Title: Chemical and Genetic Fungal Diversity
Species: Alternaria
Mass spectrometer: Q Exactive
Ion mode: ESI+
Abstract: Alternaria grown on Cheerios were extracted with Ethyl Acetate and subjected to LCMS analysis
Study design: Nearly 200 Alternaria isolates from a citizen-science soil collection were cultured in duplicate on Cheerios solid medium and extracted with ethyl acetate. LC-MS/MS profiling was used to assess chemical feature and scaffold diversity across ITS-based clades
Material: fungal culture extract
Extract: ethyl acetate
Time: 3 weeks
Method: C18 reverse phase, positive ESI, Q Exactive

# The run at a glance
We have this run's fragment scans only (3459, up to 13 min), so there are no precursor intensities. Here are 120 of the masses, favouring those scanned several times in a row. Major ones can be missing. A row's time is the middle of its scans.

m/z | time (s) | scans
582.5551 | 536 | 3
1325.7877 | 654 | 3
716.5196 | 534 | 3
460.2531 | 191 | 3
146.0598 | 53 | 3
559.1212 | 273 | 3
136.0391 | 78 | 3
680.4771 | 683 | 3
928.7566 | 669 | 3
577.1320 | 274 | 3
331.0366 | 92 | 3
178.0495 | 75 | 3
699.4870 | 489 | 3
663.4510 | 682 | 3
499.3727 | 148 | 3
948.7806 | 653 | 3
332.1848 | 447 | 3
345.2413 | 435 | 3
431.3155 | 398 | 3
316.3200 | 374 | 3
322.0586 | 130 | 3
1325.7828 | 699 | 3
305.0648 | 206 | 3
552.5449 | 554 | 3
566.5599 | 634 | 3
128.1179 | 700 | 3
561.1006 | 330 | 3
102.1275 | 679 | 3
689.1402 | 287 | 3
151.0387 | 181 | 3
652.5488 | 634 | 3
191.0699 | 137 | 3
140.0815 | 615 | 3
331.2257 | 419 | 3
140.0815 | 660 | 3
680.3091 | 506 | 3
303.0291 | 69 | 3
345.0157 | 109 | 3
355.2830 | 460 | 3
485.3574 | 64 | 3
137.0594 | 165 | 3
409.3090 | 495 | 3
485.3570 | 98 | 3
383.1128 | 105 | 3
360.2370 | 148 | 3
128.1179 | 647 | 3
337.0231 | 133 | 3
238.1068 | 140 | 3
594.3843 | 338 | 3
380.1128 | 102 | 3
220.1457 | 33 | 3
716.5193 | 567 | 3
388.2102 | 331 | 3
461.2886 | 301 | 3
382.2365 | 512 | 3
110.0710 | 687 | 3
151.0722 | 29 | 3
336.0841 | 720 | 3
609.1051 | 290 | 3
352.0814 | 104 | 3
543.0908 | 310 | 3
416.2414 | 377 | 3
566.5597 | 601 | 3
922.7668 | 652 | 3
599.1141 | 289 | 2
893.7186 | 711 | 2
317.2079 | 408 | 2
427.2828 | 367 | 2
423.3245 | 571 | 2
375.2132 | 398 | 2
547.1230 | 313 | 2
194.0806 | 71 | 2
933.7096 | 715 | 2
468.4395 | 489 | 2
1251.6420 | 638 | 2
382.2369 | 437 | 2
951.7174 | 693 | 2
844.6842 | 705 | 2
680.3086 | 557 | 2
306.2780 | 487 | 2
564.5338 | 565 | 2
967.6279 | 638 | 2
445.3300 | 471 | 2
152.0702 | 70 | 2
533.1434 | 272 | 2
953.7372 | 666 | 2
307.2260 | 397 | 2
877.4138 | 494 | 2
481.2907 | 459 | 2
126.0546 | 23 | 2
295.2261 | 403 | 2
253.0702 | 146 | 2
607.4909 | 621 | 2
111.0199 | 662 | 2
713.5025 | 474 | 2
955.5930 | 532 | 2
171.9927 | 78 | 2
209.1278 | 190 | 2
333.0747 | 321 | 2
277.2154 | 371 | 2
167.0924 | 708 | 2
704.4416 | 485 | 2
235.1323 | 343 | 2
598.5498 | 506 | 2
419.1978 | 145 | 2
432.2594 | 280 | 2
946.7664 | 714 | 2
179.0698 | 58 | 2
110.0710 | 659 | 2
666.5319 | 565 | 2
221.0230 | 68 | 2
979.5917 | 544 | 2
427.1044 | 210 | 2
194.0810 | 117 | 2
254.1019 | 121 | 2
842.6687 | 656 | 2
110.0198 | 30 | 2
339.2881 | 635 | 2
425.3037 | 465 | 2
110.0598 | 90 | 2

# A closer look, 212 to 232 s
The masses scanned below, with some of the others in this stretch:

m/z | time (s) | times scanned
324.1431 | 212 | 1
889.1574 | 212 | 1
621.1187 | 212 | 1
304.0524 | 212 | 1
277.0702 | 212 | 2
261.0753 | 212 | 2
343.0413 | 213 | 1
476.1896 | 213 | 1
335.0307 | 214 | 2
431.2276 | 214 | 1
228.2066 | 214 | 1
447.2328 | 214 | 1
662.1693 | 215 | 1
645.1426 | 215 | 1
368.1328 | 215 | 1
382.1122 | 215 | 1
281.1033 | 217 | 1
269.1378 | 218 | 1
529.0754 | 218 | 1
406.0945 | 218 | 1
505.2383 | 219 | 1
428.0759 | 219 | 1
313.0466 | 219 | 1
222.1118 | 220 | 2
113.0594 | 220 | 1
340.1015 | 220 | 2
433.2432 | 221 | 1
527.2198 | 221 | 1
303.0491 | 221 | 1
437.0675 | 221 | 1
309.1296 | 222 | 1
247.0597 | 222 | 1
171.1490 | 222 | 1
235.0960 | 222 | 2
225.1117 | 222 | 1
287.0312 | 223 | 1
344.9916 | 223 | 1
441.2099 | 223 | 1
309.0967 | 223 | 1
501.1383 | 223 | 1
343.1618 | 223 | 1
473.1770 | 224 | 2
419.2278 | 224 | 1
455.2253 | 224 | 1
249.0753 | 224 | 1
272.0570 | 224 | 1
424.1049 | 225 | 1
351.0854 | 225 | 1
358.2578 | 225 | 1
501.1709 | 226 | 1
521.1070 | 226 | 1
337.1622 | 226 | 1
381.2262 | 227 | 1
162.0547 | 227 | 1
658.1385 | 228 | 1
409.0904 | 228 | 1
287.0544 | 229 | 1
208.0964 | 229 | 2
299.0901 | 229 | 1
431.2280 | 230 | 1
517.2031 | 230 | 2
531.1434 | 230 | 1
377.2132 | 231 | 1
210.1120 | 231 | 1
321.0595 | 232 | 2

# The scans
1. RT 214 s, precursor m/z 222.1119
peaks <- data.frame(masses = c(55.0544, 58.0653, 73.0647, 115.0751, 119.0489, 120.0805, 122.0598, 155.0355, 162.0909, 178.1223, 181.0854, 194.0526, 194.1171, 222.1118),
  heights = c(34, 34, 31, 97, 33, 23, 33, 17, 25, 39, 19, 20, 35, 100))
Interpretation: Composition C12H16NO3+; not identified further.
Assigned peaks:
  55.0544: C4H7+
  58.0653: C3H8N+
  73.0647: C4H9O+
  115.0751: C6H11O2+
  119.0489: C8H7O+
  120.0805: C8H10N+
  122.0598: C7H8NO+
  162.0909: C10H12NO+ (C2H4O2 lost)
  178.1223: C11H16NO+ (CO2 lost)
  181.0854: C10H13O3+ (C2H3N lost)
  194.1171: C11H16NO2+ (CO lost)
  222.1118: C12H16NO3+ (precursor)

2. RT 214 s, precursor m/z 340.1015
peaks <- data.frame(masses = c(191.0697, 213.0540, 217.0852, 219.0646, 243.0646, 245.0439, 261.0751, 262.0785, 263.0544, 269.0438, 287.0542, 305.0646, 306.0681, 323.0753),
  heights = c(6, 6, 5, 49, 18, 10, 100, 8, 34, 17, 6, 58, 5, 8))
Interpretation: Composition C15H18NO8+; not identified further.
Assigned peaks:
  191.0697: C11H11O3+
  213.0540: C13H9O3+
  217.0852: C13H13O3+
  219.0646: C12H11O4+
  243.0646: C14H11O4+
  245.0439: C13H9O5+
  261.0751: C14H13O5+ (CH5NO3 lost)
  263.0544: C13H11O6+ (C2H7NO2 lost)
  269.0438: C15H9O5+
  287.0542: C15H11O6+ (2 H2O + NH3 lost)
  305.0646: C15H13O7+ (H2O + NH3 lost)
  323.0753: C15H15O8+ (NH3 lost)

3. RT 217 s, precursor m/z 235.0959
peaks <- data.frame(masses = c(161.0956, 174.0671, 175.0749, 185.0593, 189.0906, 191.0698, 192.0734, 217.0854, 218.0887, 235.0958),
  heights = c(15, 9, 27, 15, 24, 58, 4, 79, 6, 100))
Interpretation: C13H15O4+; most likely C13H14O4 as [M+H]+. No structure assigned.
Assigned peaks:
  161.0956: C11H13O+ (C2H2O3 lost)
  174.0671: C11H10O2+•
  175.0749: C11H11O2+ (C2H4O2 lost)
  185.0593: C12H9O2+
  189.0906: C12H13O2+ (CH2O2 lost)
  191.0698: C11H11O3+ (C2H4O lost)
  217.0854: C13H13O3+ (H2O lost)
  235.0958: C13H15O4+ (precursor)

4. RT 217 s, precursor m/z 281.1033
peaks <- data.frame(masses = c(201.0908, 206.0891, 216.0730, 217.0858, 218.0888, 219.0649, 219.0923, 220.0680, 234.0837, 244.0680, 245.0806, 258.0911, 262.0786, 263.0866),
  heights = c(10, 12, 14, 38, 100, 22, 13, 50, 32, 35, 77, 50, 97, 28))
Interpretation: Tentative composition C14H17O6+. Much of the strong signal is not assigned to this ion.

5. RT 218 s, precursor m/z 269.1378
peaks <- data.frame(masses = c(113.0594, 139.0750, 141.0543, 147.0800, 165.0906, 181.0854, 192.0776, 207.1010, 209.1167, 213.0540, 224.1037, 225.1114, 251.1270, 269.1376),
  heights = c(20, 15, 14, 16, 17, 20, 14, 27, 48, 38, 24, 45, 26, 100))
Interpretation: [M+H]+ of C14H20O5; a weak lead is COc1cc(C(C)=CC(C)(O)C(C)O)oc(=O)c1C or something close to it.
Assigned peaks:
  113.0594: C6H9O2+
  139.0750: C8H11O2+
  141.0543: C7H9O3+
  147.0800: C10H11O+
  165.0906: C10H13O2+
  181.0854: C10H13O3+ (C4H8O2 lost)
  192.0776: C11H12O3+•
  207.1010: C12H15O3+ (C2H6O2 lost)
  209.1167: C12H17O3+ (C2H4O2 lost)
  224.1037: C12H16O4+•
  225.1114: C12H17O4+ (C2H4O lost)
  251.1270: C14H19O4+ (H2O lost)
  269.1376: C14H21O5+ (precursor)
Possible structures for C14H20O5 [M+H]+ (probability):
  COc1cc(C(C)=CC(C)(O)C(C)O)oc(=O)c1C 19%
  other 81%

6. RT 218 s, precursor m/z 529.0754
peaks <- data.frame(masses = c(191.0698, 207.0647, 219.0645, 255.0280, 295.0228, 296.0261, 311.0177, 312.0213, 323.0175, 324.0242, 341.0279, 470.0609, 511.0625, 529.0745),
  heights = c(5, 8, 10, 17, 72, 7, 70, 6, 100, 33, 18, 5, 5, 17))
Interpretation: Tentative composition C28H17O11+. This ion alone may not settle the call.
Assigned peaks:
  341.0279: C17H9O8+
  529.0745: C28H17O11+ (precursor)

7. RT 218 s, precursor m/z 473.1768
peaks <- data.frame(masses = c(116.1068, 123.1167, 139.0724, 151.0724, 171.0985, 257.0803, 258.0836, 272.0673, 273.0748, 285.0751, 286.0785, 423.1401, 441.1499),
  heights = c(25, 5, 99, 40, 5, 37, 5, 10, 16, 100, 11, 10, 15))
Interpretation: C23H30NaO9+; most likely C23H30O9 as [M+Na]+. No structure assigned. A better scan would help confirm this.
Assigned peaks:
  123.1167: C9H15+
  139.0724: C6H12NaO2+
  151.0724: C7H12NaO2+
  171.0985: C7H16NaO3+
  257.0803: C15H13O4+
  272.0673: C15H12O5+•
  273.0748: C15H13O5+
  285.0751: C16H13O5+
  441.1499: C22H26NaO8+ (CH4O lost)

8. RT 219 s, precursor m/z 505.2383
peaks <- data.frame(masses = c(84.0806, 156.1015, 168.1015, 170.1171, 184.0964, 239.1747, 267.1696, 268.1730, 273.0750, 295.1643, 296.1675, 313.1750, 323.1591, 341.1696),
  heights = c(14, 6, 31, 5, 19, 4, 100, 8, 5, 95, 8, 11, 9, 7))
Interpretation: By mass alone: 170.1171 C9H16NO2+, 156.1015 C8H14NO2+, 84.0806 C5H10N+.

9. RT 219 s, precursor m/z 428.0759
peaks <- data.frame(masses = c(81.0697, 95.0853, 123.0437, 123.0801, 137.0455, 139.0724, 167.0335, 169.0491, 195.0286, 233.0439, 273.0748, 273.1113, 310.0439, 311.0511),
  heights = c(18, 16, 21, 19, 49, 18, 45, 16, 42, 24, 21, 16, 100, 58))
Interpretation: By mass alone: 169.0491 C8H9O4+, 137.0455 C5H5N4O+, 123.0801 C8H11O+, 123.0437 C7H7O2+, 95.0853 C7H11+, 81.0697 C6H9+.

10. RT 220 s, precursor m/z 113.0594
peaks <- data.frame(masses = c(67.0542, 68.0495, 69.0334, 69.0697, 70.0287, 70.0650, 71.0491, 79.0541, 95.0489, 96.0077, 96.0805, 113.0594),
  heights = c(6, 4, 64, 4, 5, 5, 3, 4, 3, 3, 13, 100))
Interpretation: Composition C6H9O2+; not identified further.
Assigned peaks:
  67.0542: C5H7+ (CH2O2 lost)
  69.0334: C4H5O+ (C2H4O lost)
  69.0697: C5H9+ (CO2 lost)
  71.0491: C4H7O+ (C2H2O lost)
  95.0489: C6H7O+ (H2O lost)
  113.0594: C6H9O2+ (precursor)
Possible structures for C6H10O3 [M+H-H2O]+ (probability):
  (Hydroxyethyl)methacrylate, C=C(C)C(=O)OCCO 39%
  other 61%

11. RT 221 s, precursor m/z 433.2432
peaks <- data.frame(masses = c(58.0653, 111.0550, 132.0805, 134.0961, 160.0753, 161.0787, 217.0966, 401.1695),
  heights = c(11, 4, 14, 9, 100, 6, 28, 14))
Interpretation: Tentative composition C22H33N4O5+.
Assigned peaks:
  58.0653: C3H8N+
  111.0550: C5H7N2O+
  132.0805: C9H10N+
  134.0961: C9H12N+
  160.0753: C10H10NO+
  217.0966: C12H13N2O2+
Possible structures for C22H32N4O5 [M+H]+ (probability):
  CC(C)CC1NC(=O)C(C)N(C)C(=O)CNC(=O)C(C(O)c2ccccc2)N(C)C1=O 22%
  other 78%

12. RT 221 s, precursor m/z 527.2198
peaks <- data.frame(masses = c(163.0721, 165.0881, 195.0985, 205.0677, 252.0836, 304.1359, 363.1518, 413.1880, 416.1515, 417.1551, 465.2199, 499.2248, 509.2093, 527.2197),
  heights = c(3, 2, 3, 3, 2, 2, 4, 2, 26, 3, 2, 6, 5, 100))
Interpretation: Tentative composition C22H36N2NaO11+.
Assigned peaks:
  163.0721: C8H12NaO2+
  165.0881: C8H14NaO2+
  195.0985: C9H16NaO3+
  205.0677: C6H14NaO6+
  252.0836: C10H15NNaO5+
  304.1359: C11H23NNaO7+
  363.1518: C16H24N2NaO6+
  413.1880: C17H30N2NaO8+
  416.1515: C16H27NNaO10+
  465.2199: C21H34N2NaO8+ (CH2O3 lost)
  499.2248: C21H36N2NaO10+ (CO lost)
  509.2093: C22H34N2NaO10+ (H2O lost)
  527.2197: C22H36N2NaO11+ (precursor)

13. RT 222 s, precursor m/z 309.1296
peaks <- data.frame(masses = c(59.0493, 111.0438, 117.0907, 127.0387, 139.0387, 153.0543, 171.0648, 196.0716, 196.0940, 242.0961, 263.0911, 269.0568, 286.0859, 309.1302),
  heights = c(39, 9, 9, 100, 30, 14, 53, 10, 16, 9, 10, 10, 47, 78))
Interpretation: Tentative composition C14H22NaO6+. This ion alone may not settle the call.
Assigned peaks:
  59.0493: C3H7O+
  111.0438: C6H7O2+
  117.0907: C6H13O2+
  127.0387: C6H7O3+
  139.0387: C7H7O3+
  153.0543: C8H9O3+
  171.0648: C8H11O4+
  196.0716: C10H12O4+•
  309.1302: C14H22NaO6+ (precursor)

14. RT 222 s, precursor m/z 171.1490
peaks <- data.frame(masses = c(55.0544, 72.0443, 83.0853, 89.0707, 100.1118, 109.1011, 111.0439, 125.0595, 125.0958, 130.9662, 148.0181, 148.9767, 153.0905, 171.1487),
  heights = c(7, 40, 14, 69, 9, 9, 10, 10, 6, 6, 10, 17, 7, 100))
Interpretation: C9H19N2O+; most likely C9H18N2O as [M+H]+. No structure assigned.
Assigned peaks:
  55.0544: C4H7+
  72.0443: C3H6NO+ (C6H13N lost)
  83.0853: C6H11+ (C3H8N2O lost)
  89.0707: C3H9N2O+ (C6H10 lost)
  100.1118: C6H14N+ (C3H5NO lost)
  109.1011: C8H13+ (CH6N2O lost)
  125.0958: C8H13O+ (CH6N2 lost)
  171.1487: C9H19N2O+ (precursor)

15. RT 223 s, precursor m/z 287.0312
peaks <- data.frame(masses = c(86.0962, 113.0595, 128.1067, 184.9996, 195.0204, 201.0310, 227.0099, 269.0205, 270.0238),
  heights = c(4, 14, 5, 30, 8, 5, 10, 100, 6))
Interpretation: Tentative composition C13H12KO5+. This ion alone may not settle the call.
Assigned peaks:
  113.0595: C6H9O2+
  184.9996: C9H6KO2+
  195.0204: C11H8KO+ (C2H4O4 lost)
  201.0310: C10H10KO2+ (C3H2O3 lost)
  227.0099: C11H8KO3+ (C2H4O2 lost)
  269.0205: C13H10KO4+ (H2O lost)

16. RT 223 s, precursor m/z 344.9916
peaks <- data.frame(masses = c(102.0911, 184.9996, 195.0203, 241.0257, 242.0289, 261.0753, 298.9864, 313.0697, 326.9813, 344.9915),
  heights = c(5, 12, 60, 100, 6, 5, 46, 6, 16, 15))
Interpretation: Losses from the precursor: H2O to 326.9813, CH2O2 to 298.9864. By mass alone: 102.0911 C5H12NO+. Tentative formulas, best first: C14H11Cl2O6+ 0.49.

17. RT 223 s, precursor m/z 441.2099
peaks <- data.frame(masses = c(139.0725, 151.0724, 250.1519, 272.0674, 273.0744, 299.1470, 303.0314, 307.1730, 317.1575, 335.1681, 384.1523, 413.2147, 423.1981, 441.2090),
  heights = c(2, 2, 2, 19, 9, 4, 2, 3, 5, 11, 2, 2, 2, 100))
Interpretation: C21H30N4NaO5+; most likely C21H30N4O5 as [M+Na]+. No structure assigned.
Assigned peaks:
  139.0725: C6H12NaO2+
  151.0724: C7H12NaO2+
  250.1519: C11H21N3NaO2+
  272.0674: C15H12O5+•
  273.0744: C15H13O5+
  299.1470: C14H20N4NaO2+
  307.1730: C13H24N4NaO3+
  317.1575: C14H22N4NaO3+
  335.1681: C14H24N4NaO4+
  384.1523: C18H23N3NaO5+ (C3H7N lost)
  413.2147: C20H30N4NaO4+ (CO lost)
  423.1981: C21H28N4NaO4+ (H2O lost)
  441.2090: C21H30N4NaO5+ (precursor)

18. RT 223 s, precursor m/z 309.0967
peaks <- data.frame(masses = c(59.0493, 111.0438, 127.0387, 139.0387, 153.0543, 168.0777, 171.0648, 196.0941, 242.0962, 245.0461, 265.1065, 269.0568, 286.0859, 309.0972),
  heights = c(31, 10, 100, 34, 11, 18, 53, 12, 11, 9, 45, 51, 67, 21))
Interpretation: C15H17O7+; most likely C15H16O7 as [M+H]+. No structure assigned.
Assigned peaks:
  59.0493: C3H7O+
  111.0438: C6H7O2+
  127.0387: C6H7O3+
  139.0387: C7H7O3+
  153.0543: C8H9O3+
  168.0777: C9H12O3+•
  171.0648: C8H11O4+
  265.1065: C14H17O5+ (CO2 lost)
  309.0972: C15H17O7+ (precursor)

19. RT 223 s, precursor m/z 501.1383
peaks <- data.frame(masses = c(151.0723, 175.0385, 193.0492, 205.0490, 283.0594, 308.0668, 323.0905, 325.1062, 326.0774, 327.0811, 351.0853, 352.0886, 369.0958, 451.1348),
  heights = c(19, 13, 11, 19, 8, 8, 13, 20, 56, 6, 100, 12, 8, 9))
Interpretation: C25H25O11+; most likely C25H24O11 as [M+H]+. No structure assigned.
Assigned peaks:
  175.0385: C10H7O3+
  193.0492: C10H9O4+
  205.0490: C11H9O4+
  283.0594: C16H11O5+
  323.0905: C19H15O5+
  325.1062: C19H17O5+
  326.0774: C18H14O6+•
  351.0853: C20H15O6+
  369.0958: C20H17O7+

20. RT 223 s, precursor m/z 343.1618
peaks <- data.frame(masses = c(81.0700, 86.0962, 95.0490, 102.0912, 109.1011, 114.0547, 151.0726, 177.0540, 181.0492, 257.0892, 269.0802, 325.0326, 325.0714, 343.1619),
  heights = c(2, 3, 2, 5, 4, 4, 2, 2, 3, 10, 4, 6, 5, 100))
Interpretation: Tentative composition C17H24N2NaO4+.
Assigned peaks:
  81.0700: C6H9+
  86.0962: C5H12N+
  95.0490: C6H7O+
  102.0912: C5H12NO+
  109.1011: C8H13+
  114.0547: C5H8NO2+
  151.0726: C7H12NaO2+
  177.0540: C10H9O3+
  181.0492: C9H9O4+
  257.0892: C12H14N2NaO3+ (C5H10O lost)
  343.1619: C17H24N2NaO4+ (precursor)

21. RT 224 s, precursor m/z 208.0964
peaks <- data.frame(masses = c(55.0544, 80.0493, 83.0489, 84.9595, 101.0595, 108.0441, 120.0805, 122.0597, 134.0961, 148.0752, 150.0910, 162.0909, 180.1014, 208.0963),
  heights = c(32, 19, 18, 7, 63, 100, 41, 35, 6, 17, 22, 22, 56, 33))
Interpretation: Composition C11H14NO3+; not identified further.
Assigned peaks:
  55.0544: C4H7+
  80.0493: C5H6N+
  83.0489: C5H7O+
  101.0595: C5H9O2+
  108.0441: C6H6NO+
  120.0805: C8H10N+ (C3H4O3 lost)
  122.0597: C7H8NO+ (C4H6O2 lost)
  134.0961: C9H12N+ (C2H2O3 lost)
  148.0752: C9H10NO+ (C2H4O2 lost)
  150.0910: C9H12NO+ (C2H2O2 lost)
  162.0909: C10H12NO+ (CH2O2 lost)
  180.1014: C10H14NO2+ (CO lost)
  208.0963: C11H14NO3+ (precursor)
Possible structures (probability):
  5-[2-formyl-5-(hydroxymethyl)pyrrol-1-yl]pentanoic acid, O=Cc1ccc(CO)n1CCCCC(=O)O as [M+H-H2O]+ (in silico) 6%
  CC(C)C1C(=O)OCc2ccc(C=O)n21 as [M+H]+ 6%
  CC(CC(=O)O)Cn1c(C=O)ccc1CO as [M+H-H2O]+ (in silico) 3%
  other 85%

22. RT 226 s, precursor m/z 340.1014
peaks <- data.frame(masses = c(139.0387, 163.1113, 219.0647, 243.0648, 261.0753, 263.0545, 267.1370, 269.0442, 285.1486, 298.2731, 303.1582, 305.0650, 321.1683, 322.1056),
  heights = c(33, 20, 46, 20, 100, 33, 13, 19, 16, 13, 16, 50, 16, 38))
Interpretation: C15H18NO8+; most likely C15H14O8 as [M+NH4]+. No structure assigned.
Assigned peaks:
  139.0387: C7H7O3+
  163.1113: C11H15O+
  219.0647: C12H11O4+
  243.0648: C14H11O4+
  261.0753: C14H13O5+ (CH5NO3 lost)
  263.0545: C13H11O6+ (C2H7NO2 lost)
  269.0442: C15H9O5+
  305.0650: C15H13O7+ (H2O + NH3 lost)

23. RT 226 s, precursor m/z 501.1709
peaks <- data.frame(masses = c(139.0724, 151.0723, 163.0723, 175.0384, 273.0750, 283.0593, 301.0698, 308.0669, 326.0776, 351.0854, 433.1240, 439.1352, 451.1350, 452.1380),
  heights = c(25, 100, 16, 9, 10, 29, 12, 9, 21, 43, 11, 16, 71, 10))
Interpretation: Tentative composition C24H30NaO10+.
Assigned peaks:
  139.0724: C6H12NaO2+
  151.0723: C7H12NaO2+
  163.0723: C8H12NaO2+
  175.0384: C10H7O3+
  273.0750: C15H13O5+
  283.0593: C16H11O5+
  301.0698: C16H13O6+
  439.1352: C22H24NaO8+ (C2H6O2 lost)

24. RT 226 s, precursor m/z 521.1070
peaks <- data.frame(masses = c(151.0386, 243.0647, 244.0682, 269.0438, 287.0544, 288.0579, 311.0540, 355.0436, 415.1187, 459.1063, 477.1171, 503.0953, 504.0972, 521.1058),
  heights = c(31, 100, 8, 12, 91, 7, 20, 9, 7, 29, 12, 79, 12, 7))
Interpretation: C27H21O11+; most likely C27H20O11 as [M+H]+. No structure assigned.
Assigned peaks:
  151.0386: C8H7O3+
  243.0647: C14H11O4+
  269.0438: C15H9O5+
  287.0544: C15H11O6+
  311.0540: C17H11O6+
  355.0436: C18H11O8+
  459.1063: C26H19O8+ (CH2O3 lost)
  477.1171: C26H21O9+ (CO2 lost)
  503.0953: C27H19O10+ (H2O lost)
  521.1058: C27H21O11+ (precursor)

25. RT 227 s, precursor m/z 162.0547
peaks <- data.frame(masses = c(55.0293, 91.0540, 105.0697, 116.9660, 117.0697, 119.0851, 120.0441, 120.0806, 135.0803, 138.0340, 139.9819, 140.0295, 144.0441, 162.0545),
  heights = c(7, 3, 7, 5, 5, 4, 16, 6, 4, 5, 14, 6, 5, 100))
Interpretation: C9H8NO2+; most likely C9H7NO2 as [M+H]+. No structure assigned.

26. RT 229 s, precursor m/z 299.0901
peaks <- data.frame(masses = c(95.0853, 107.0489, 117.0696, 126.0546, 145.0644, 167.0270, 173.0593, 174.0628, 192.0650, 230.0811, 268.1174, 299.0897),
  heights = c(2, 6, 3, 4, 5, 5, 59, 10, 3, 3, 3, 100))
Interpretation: Tentative composition C17H15O5+.
Assigned peaks:
  107.0489: C7H7O+
  117.0696: C9H9+
  145.0644: C10H9O+
  173.0593: C11H9O2+
  299.0897: C17H15O5+ (precursor)

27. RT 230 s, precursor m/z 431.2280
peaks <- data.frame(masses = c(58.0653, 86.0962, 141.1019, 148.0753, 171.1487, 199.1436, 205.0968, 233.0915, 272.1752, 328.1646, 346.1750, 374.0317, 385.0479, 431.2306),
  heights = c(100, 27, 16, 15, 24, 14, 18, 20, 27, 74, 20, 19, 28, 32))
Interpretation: C22H31N4O5+; most likely C22H30N4O5 as [M+H]+. No structure assigned.
Assigned peaks:
  58.0653: C3H8N+
  86.0962: C5H12N+
  141.1019: C7H13N2O+
  148.0753: C9H10NO+
  171.1487: C9H19N2O+
  199.1436: C10H19N2O2+
  205.0968: C11H13N2O2+
  233.0915: C12H13N2O3+
  272.1752: C16H22N3O+
  328.1646: C18H22N3O3+
  346.1750: C18H24N3O4+ (C4H7NO lost)
  431.2306: C22H31N4O5+ (precursor)
Possible structures for C22H30N4O5 [M+H]+ (probability):
  CC(C)CC1NC(=O)C(C)N(C)C(=O)CNC(=O)C(=Cc2ccc(O)cc2)N(C)C1=O (in silico) 13%
  other 87%

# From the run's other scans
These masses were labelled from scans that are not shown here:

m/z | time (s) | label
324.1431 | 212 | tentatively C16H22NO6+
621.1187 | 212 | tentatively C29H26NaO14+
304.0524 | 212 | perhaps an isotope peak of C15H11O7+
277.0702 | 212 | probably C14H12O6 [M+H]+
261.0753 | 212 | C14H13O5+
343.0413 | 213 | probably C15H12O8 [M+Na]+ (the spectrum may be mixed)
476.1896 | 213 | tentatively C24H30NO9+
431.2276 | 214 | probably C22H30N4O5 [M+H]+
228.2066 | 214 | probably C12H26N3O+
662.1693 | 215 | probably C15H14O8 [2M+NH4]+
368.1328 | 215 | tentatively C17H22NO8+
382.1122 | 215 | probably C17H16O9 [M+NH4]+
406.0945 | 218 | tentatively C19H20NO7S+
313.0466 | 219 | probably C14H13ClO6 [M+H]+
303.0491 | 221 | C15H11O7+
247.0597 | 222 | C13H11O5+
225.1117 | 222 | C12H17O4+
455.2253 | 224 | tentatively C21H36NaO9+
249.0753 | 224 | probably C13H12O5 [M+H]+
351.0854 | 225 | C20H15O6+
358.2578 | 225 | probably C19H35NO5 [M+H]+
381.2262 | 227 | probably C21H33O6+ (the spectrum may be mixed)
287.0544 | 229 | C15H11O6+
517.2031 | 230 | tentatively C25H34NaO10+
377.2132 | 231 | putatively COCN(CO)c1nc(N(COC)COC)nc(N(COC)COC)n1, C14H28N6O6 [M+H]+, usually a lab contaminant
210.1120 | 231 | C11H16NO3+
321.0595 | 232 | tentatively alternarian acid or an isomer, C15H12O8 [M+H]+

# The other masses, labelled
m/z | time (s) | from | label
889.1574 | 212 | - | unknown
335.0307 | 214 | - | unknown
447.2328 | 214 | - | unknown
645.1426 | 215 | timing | probably [2M+H]+ of the molecule that gives 662.1693 (C15H14O8)
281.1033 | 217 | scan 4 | tentatively C14H17O6+ (the spectrum may be mixed)
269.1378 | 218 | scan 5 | tentatively COc1cc(C(C)=CC(C)(O)C(C)O)oc(=O)c1C or an isomer, C14H20O5 [M+H]+
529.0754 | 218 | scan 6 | tentatively C28H17O11+
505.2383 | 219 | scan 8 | unknown
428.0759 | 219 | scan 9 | unknown
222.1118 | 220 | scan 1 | C12H16NO3+
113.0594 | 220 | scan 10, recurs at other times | C6H9O2+ (perhaps background, or a peak's tail)
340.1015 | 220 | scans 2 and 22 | probably C15H14O8 [M+NH4]+
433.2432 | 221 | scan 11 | tentatively C22H33N4O5+
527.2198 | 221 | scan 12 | tentatively C22H36N2NaO11+
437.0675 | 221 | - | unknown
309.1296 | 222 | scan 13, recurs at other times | tentatively C14H22NaO6+ (perhaps background, or a peak's tail)
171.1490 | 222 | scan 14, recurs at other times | probably C9H18N2O [M+H]+ (perhaps background, or a peak's tail)
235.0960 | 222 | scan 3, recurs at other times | probably C13H14O4 [M+H]+ (perhaps background, or a peak's tail)
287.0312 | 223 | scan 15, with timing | probably [M+K]+ of the molecule that gives 249.0753 (C13H12O5)
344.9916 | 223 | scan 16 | unknown
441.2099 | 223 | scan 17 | probably C21H30N4O5 [M+Na]+
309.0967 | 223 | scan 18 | probably C15H16O7 [M+H]+
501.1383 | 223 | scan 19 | probably C25H24O11 [M+H]+
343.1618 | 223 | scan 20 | tentatively C17H24N2NaO4+
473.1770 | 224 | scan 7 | probably C23H30O9 [M+Na]+
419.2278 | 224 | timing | probably [M+H]+ of the molecule that gives 441.2099 (C21H30N4O5)
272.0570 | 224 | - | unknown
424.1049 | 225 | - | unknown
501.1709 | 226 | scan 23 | tentatively C24H30NaO10+
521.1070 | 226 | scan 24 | probably C27H20O11 [M+H]+
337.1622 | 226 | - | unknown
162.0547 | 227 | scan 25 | probably C9H7NO2 [M+H]+
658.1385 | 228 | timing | probably [2M+NH4]+ of the molecule that gives 321.0595 (tentatively alternarian acid or an isomer)
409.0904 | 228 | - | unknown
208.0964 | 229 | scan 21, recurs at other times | C11H14NO3+ (perhaps background, or a peak's tail)
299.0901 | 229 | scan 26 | tentatively C17H15O5+
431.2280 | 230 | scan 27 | probably C22H30N4O5 [M+H]+
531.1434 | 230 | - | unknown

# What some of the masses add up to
- At 215 s, 2 masses probably come from one molecule, C15H14O8: 662.1693 [2M+NH4]+ and 645.1426 [2M+H]+.
- At 223 s, 2 masses probably come from one molecule, C21H30N4O5: 441.2099 [M+Na]+ and 419.2278 [M+H]+.
- At 224 s, 2 masses probably come from one molecule, C13H12O5: 249.0753 [M+H]+ and 287.0312 [M+K]+.
- At 232 s, 2 masses probably come from one molecule, tentatively alternarian acid or an isomer (C15H12O8): 321.0595 [M+H]+ and 658.1385 [2M+NH4]+.